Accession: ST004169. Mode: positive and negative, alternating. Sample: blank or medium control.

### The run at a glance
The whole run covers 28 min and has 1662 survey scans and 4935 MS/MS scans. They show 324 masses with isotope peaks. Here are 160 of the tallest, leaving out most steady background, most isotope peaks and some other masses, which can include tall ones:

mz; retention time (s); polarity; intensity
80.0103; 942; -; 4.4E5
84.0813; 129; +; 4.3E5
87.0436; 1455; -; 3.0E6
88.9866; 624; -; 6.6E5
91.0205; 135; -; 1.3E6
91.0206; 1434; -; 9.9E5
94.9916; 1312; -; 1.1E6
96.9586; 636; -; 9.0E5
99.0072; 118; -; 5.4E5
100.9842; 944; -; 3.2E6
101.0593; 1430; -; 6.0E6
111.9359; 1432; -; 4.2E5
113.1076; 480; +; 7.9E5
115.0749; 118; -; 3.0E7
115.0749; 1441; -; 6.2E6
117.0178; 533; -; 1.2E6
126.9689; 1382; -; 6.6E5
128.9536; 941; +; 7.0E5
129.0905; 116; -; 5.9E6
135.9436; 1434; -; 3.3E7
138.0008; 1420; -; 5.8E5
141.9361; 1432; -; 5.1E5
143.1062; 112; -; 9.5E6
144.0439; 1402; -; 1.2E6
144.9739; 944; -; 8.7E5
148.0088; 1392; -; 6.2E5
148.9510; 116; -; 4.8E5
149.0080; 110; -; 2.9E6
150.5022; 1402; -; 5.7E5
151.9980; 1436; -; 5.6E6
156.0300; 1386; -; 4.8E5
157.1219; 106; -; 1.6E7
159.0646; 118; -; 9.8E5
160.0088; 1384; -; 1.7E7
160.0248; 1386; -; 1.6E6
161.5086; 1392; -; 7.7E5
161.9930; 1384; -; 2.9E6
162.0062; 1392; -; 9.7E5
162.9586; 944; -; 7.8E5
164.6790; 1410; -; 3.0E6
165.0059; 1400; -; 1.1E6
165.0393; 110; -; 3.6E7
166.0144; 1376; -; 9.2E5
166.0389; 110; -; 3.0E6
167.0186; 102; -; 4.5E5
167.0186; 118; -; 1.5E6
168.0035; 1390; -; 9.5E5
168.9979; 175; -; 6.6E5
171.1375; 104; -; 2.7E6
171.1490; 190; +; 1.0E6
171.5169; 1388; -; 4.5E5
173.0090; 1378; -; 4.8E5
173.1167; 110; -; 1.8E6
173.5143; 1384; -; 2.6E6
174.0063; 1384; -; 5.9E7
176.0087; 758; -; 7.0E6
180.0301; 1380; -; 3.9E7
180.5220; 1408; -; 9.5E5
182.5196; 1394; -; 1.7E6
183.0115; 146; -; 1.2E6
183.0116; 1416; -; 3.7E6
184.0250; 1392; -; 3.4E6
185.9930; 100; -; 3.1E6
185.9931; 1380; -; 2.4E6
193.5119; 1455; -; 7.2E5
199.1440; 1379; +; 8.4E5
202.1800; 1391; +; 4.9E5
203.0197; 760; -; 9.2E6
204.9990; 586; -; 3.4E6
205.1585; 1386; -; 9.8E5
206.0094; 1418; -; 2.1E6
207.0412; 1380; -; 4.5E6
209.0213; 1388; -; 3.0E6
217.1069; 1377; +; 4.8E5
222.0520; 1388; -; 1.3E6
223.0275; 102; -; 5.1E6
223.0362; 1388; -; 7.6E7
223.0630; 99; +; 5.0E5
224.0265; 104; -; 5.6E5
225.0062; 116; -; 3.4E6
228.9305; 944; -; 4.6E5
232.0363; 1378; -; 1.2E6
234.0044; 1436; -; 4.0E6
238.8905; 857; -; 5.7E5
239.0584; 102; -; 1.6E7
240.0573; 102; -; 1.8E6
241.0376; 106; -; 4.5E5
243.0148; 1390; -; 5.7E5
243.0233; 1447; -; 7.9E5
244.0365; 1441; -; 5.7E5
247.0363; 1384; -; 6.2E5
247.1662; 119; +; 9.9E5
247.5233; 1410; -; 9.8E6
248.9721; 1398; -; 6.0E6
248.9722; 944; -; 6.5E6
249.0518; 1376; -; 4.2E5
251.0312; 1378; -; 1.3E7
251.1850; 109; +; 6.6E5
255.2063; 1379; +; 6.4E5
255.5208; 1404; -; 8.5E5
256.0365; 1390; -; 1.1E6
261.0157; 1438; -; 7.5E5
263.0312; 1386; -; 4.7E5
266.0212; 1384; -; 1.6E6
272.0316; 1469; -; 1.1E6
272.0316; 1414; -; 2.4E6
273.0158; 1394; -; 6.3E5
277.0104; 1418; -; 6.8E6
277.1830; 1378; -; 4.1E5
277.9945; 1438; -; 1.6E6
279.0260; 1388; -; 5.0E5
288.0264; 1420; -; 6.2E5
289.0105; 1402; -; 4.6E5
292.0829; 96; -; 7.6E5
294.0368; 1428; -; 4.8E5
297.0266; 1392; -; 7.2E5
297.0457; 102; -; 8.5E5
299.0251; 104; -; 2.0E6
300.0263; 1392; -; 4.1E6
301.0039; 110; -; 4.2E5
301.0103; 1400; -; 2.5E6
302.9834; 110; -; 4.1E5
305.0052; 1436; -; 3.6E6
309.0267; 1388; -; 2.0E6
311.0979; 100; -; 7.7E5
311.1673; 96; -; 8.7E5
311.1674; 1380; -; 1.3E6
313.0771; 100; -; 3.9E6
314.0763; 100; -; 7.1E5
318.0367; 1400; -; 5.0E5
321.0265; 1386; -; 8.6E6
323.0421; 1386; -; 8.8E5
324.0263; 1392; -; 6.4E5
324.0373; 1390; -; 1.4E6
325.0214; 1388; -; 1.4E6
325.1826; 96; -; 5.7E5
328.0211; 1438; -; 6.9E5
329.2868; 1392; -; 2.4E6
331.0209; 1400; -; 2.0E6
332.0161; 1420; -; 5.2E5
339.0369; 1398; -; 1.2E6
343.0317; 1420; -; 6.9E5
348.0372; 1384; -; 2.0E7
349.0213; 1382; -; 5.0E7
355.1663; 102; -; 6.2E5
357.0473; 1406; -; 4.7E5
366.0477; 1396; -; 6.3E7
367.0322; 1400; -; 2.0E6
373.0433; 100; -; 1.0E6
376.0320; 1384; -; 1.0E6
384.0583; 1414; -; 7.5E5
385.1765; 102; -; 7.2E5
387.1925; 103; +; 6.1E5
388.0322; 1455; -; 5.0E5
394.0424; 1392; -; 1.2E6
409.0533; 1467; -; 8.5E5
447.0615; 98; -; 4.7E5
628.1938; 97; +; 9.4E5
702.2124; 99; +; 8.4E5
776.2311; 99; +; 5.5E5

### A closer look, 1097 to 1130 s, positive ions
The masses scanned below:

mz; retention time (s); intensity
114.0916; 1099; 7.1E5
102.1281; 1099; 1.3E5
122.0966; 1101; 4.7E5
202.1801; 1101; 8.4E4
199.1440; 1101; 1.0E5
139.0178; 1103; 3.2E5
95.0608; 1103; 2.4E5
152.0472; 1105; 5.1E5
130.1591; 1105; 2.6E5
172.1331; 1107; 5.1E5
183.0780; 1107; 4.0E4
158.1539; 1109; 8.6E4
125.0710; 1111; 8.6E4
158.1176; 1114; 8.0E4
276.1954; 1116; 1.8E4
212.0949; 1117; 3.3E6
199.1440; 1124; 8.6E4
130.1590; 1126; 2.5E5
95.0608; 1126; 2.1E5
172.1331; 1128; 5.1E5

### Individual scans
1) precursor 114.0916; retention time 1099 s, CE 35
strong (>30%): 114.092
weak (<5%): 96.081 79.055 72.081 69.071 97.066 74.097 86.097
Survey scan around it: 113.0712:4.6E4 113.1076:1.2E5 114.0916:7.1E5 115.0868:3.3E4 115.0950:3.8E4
Likely Caprolactam, OC1=NCCCCC1 (C6H11NO, [M+H]+). (p = 0.71).
Peak formulas, by exact mass: 114.092 C6H12NO+ (precursor); 97.066 C6H9O+; 96.081 C6H10N+; 86.097 C5H12N+; 79.055 C6H7+; 72.081 C4H10N+; 69.071 C5H9+
Possible structures for C6H11NO [M+H]+ (probability): 71% Caprolactam, OC1=NCCCCC1; 29% not listed

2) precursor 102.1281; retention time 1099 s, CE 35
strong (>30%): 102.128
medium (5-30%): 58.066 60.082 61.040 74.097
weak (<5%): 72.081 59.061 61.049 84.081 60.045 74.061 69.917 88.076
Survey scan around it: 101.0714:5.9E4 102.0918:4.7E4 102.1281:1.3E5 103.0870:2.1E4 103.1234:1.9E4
Tentative composition C6H16N+. A better scan would help confirm this. (p = 0.90).
Peak formulas, by exact mass: 102.128 C6H16N+ (precursor); 74.097 C4H12N+; 72.081 C4H10N+; 60.082 C3H10N+; 58.066 C3H8N+

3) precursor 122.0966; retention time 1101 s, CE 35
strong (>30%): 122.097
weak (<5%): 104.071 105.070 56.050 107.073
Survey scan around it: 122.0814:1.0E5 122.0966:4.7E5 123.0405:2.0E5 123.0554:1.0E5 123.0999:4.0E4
The ion is C8H12N+.

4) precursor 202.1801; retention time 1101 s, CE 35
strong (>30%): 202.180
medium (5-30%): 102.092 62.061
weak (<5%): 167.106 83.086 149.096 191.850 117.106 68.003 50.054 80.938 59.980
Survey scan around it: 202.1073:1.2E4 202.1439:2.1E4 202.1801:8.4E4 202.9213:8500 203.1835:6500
Likely 4-Hydroxy-1-(2-hydroxyethyl)-2,2,6,6-tetramethylpiperidine, CC1(C)CC(O)CC(C)(C)N1CCO (C11H23NO2, [M+H]+). A better scan would help confirm this. (p = 0.73).
Peak formulas, by exact mass: 202.180 C11H24NO2+ (precursor); 102.092 C5H12NO+; 83.086 C6H11+; 62.061 C2H8NO+
Possible structures for C11H23NO2 [M+H]+ (probability): 73% 4-Hydroxy-1-(2-hydroxyethyl)-2,2,6,6-tetramethylpiperidine, CC1(C)CC(O)CC(C)(C)N1CCO; 4% 1-(2-hydroxyethyl)-2,2,5,6-tetramethylpiperidin-4-ol, CC1C(O)CC(C)(C)N(CCO)C1C; 3% 1-(2-hydroxyethyl)-2,2,5,5-tetramethylpiperidin-4-ol, CC1(C)CN(CCO)C(C)(C)CC1O; 20% not listed

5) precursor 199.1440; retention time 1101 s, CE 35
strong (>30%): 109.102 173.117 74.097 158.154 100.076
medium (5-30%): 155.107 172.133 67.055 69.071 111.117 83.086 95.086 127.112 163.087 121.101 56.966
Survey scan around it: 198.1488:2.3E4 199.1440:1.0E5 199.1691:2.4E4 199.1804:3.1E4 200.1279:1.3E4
The ion is C10H19N2O2+. (p = 0.96).
Peak formulas, by exact mass: 172.133 C9H18NO2+; 155.107 C9H15O2+; 127.112 C8H15O+; 121.101 C9H13+; 111.117 C8H15+; 109.102 C8H13+; 100.076 C5H10NO+; 95.086 C7H11+; 83.086 C6H11+; 74.097 C4H12N+; 69.071 C5H9+; 67.055 C5H7+

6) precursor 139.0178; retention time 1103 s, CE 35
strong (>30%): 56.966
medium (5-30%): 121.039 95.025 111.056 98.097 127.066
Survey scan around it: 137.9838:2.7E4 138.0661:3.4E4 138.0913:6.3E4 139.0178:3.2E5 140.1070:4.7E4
Likely inorganic or metal-containing ion. A better scan would help confirm this. (p = 0.78)

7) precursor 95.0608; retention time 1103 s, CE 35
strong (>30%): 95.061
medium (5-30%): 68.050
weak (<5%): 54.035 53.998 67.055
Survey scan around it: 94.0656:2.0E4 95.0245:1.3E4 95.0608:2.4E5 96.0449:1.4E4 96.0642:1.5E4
Ion C5H7N2+, likely [M+H]+ of C5H6N2; structure open. (p = 0.91).
Peak formulas, by exact mass: 95.061 C5H7N2+ (precursor); 68.050 C4H6N+; 54.035 C3H4N+
Possible structures for C5H6N2 [M+H]+ (probability): 15% Glutaronitrile, N#CCCCC#N; 7% 2-methylpyrazine, Cc1cnccn1; 78% not listed

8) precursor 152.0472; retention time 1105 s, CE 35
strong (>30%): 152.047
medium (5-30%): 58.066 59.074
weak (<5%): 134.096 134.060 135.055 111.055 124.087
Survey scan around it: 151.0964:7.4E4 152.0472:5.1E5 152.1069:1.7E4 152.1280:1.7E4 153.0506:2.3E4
[M+K]+ of C6H11NO; best candidate, uncertain: Caprolactam, OC1=NCCCCC1. Another ion of the same compound would help confirm this. (p = 0.66).
Peak formulas, by exact mass: 152.047 C6H11KNO+ (precursor); 58.066 C3H8N+

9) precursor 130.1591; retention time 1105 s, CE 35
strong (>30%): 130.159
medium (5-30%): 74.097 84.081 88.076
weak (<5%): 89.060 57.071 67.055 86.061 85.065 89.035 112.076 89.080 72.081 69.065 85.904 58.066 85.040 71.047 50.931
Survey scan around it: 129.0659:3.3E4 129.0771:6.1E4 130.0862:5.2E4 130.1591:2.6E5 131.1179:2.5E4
Tentative composition C8H20N+.

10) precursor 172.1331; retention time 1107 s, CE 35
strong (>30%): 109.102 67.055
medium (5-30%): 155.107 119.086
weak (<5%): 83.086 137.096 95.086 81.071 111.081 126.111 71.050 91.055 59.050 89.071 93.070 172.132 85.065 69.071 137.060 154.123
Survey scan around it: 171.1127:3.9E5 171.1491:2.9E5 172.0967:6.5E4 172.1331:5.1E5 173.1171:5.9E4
The ion is C9H18NO2+. (p = 1.00).
Peak formulas, by exact mass: 172.132 C9H18NO2+ (precursor); 155.107 C9H15O2+; 137.096 C9H13O+; 119.086 C9H11+; 111.081 C7H11O+; 109.102 C8H13+; 95.086 C7H11+; 83.086 C6H11+; 81.071 C6H9+; 67.055 C5H7+

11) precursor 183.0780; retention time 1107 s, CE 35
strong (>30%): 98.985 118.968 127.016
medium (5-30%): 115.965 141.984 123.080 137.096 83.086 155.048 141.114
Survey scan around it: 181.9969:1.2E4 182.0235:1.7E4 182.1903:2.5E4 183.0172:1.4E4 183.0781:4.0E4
Tentatively Triethyl phosphate, CCOP(=O)(OCC)OCC or a related isomer (C6H15O4P, [M+H]+). (p = 0.64) Class: Organic phosphoric acids and derivatives. The spectrum may be mixed.
Peak formulas, by exact mass: 155.048 C4H12O4P+; 127.016 C2H8O4P+; 98.985 H4O4P+; 83.086 C6H11+
Possible structures for C6H15O4P [M+H]+ (probability): 37% Triethyl phosphate, CCOP(=O)(OCC)OCC; 63% not listed

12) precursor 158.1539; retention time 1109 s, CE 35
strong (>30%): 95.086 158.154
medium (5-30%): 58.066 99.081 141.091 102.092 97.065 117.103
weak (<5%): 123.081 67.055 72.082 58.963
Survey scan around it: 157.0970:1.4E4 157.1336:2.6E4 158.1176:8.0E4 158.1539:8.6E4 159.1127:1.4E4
The ion is C9H20NO+. (p = 0.92).
Peak formulas, by exact mass: 158.154 C9H20NO+ (precursor); 102.092 C5H12NO+; 99.081 C6H11O+; 95.086 C7H11+; 58.066 C3H8N+

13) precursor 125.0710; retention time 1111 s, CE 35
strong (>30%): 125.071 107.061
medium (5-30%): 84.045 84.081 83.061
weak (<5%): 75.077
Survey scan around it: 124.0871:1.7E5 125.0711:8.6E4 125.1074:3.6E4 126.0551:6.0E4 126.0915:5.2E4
Ion C6H9N2O+, likely [M+H]+ of C6H8N2O; structure open. (p = 0.94).
Peak formulas, by exact mass: 125.071 C6H9N2O+ (precursor); 107.061 C6H7N2+; 84.045 C4H6NO+; 83.061 C4H7N2+

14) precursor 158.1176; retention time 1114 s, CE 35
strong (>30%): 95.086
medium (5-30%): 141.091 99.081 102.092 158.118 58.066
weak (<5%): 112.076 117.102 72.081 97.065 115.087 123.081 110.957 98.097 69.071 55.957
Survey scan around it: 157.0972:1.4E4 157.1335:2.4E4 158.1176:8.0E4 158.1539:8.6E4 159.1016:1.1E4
The ion is C8H16NO2+. (p = 1.00).
Peak formulas, by exact mass: 158.118 C8H16NO2+ (precursor); 141.091 C8H13O2+; 99.081 C6H11O+; 95.086 C7H11+
Possible structures for C8H15NO2 [M+H]+ (probability): 25% tranexamic acid, NCC1CCC(C(=O)O)CC1; 75% not listed

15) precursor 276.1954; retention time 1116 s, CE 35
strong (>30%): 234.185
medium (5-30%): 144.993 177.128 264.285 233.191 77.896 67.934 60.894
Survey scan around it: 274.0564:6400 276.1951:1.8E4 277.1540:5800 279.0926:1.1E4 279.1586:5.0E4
The ion is C17H26NO2+. (p = 0.99).
Peak formulas, by exact mass: 234.185 C15H24NO+; 233.191 C16H25O+; 177.128 C12H17O+

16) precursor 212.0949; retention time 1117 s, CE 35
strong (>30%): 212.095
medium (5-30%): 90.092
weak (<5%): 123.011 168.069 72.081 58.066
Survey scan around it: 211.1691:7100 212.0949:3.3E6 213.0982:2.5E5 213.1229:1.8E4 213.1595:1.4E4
The ion is C7H18NO4S+. (p = 1.00).
Peak formulas, by exact mass: 212.095 C7H18NO4S+ (precursor); 168.069 C5H14NO3S+; 123.011 C3H7O3S+; 90.092 C4H12NO+; 72.081 C4H10N+; 58.066 C3H8N+

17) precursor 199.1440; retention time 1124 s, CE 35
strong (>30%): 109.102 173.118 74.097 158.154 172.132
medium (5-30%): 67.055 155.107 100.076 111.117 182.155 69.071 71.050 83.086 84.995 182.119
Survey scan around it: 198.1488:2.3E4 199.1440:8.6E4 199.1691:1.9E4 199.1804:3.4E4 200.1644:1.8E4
The ion is C10H19N2O2+. (p = 0.96).
Peak formulas, by exact mass: 182.119 C10H16NO2+; 172.132 C9H18NO2+; 155.107 C9H15O2+; 111.117 C8H15+; 109.102 C8H13+; 100.076 C5H10NO+; 83.086 C6H11+; 74.097 C4H12N+; 71.050 C4H7O+; 69.071 C5H9+; 67.055 C5H7+

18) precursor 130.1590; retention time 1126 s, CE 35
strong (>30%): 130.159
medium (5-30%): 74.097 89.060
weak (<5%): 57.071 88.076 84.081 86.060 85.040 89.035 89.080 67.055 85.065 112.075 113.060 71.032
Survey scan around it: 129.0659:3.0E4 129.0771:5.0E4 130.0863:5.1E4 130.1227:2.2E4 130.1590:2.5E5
The ion is C8H20N+.

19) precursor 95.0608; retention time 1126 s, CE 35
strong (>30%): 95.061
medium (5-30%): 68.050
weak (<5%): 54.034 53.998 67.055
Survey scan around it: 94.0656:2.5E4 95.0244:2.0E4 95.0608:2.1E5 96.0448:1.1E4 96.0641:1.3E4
Ion C5H7N2+, likely [M+H]+ of C5H6N2; structure open. (p = 0.90).
Peak formulas, by exact mass: 95.061 C5H7N2+ (precursor); 68.050 C4H6N+; 54.034 C3H4N+
Possible structures for C5H6N2 [M+H]+ (probability): 15% Glutaronitrile, N#CCCCC#N; 7% 2-methylpyrazine, Cc1cnccn1; 78% not listed

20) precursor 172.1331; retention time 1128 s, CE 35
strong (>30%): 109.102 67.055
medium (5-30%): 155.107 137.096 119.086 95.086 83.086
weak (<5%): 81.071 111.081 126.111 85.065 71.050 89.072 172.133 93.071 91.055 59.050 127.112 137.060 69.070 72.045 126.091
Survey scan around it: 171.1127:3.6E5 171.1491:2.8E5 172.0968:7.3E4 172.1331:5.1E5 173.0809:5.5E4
The ion is C9H18NO2+. (p = 1.00).
Peak formulas, by exact mass: 172.133 C9H18NO2+ (precursor); 155.107 C9H15O2+; 137.096 C9H13O+; 119.086 C9H11+; 109.102 C8H13+; 95.086 C7H11+; 83.086 C6H11+; 81.071 C6H9+; 67.055 C5H7+

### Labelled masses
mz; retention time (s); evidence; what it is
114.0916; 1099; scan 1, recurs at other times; likely Caprolactam, C6H11NO [M+H]+, usually a lab contaminant (perhaps background, or a peak's tail)
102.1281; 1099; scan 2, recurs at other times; tentatively C6H16N+ (perhaps background, or a peak's tail)
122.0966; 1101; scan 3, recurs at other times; probably C8H12N+ (perhaps background, or a peak's tail)
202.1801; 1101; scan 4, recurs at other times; likely 4-Hydroxy-1-(2-hydroxyethyl)-2,2,6,6-tetramethylpiperidine, C11H23NO2 [M+H]+, usually a lab contaminant (perhaps background, or a peak's tail)
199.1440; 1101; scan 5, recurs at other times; C10H19N2O2+ (perhaps background, or a peak's tail)
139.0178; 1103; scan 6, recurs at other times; probably an inorganic or metal-containing ion (perhaps background, or a peak's tail)
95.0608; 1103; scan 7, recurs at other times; probably C5H6N2 [M+H]+ (perhaps background, or a peak's tail)
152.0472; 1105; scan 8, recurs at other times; tentatively Caprolactam, C6H11NO [M+K]+, usually a lab contaminant (perhaps background, or a peak's tail)
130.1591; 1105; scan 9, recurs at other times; tentatively C8H20N+ (perhaps background, or a peak's tail)
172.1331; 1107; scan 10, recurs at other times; C9H18NO2+ (perhaps background, or a peak's tail)
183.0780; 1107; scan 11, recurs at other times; tentatively Triethyl phosphate or an isomer, C6H15O4P [M+H]+ (the spectrum may be mixed), usually a lab contaminant (perhaps background, or a peak's tail)
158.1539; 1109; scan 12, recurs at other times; C9H20NO+ (perhaps background, or a peak's tail)
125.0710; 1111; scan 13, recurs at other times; probably C6H8N2O [M+H]+ (perhaps background, or a peak's tail)
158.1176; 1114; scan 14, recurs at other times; C8H16NO2+ (perhaps background, or a peak's tail)
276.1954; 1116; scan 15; C17H26NO2+
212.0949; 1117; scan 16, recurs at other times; C7H18NO4S+ (perhaps background, or a peak's tail)
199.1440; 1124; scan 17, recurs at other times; C10H19N2O2+ (perhaps background, or a peak's tail)
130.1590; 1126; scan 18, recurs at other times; probably C8H20N+ (perhaps background, or a peak's tail)
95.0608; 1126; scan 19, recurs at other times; probably C5H6N2 [M+H]+ (perhaps background, or a peak's tail)
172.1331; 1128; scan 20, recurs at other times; C9H18NO2+ (perhaps background, or a peak's tail)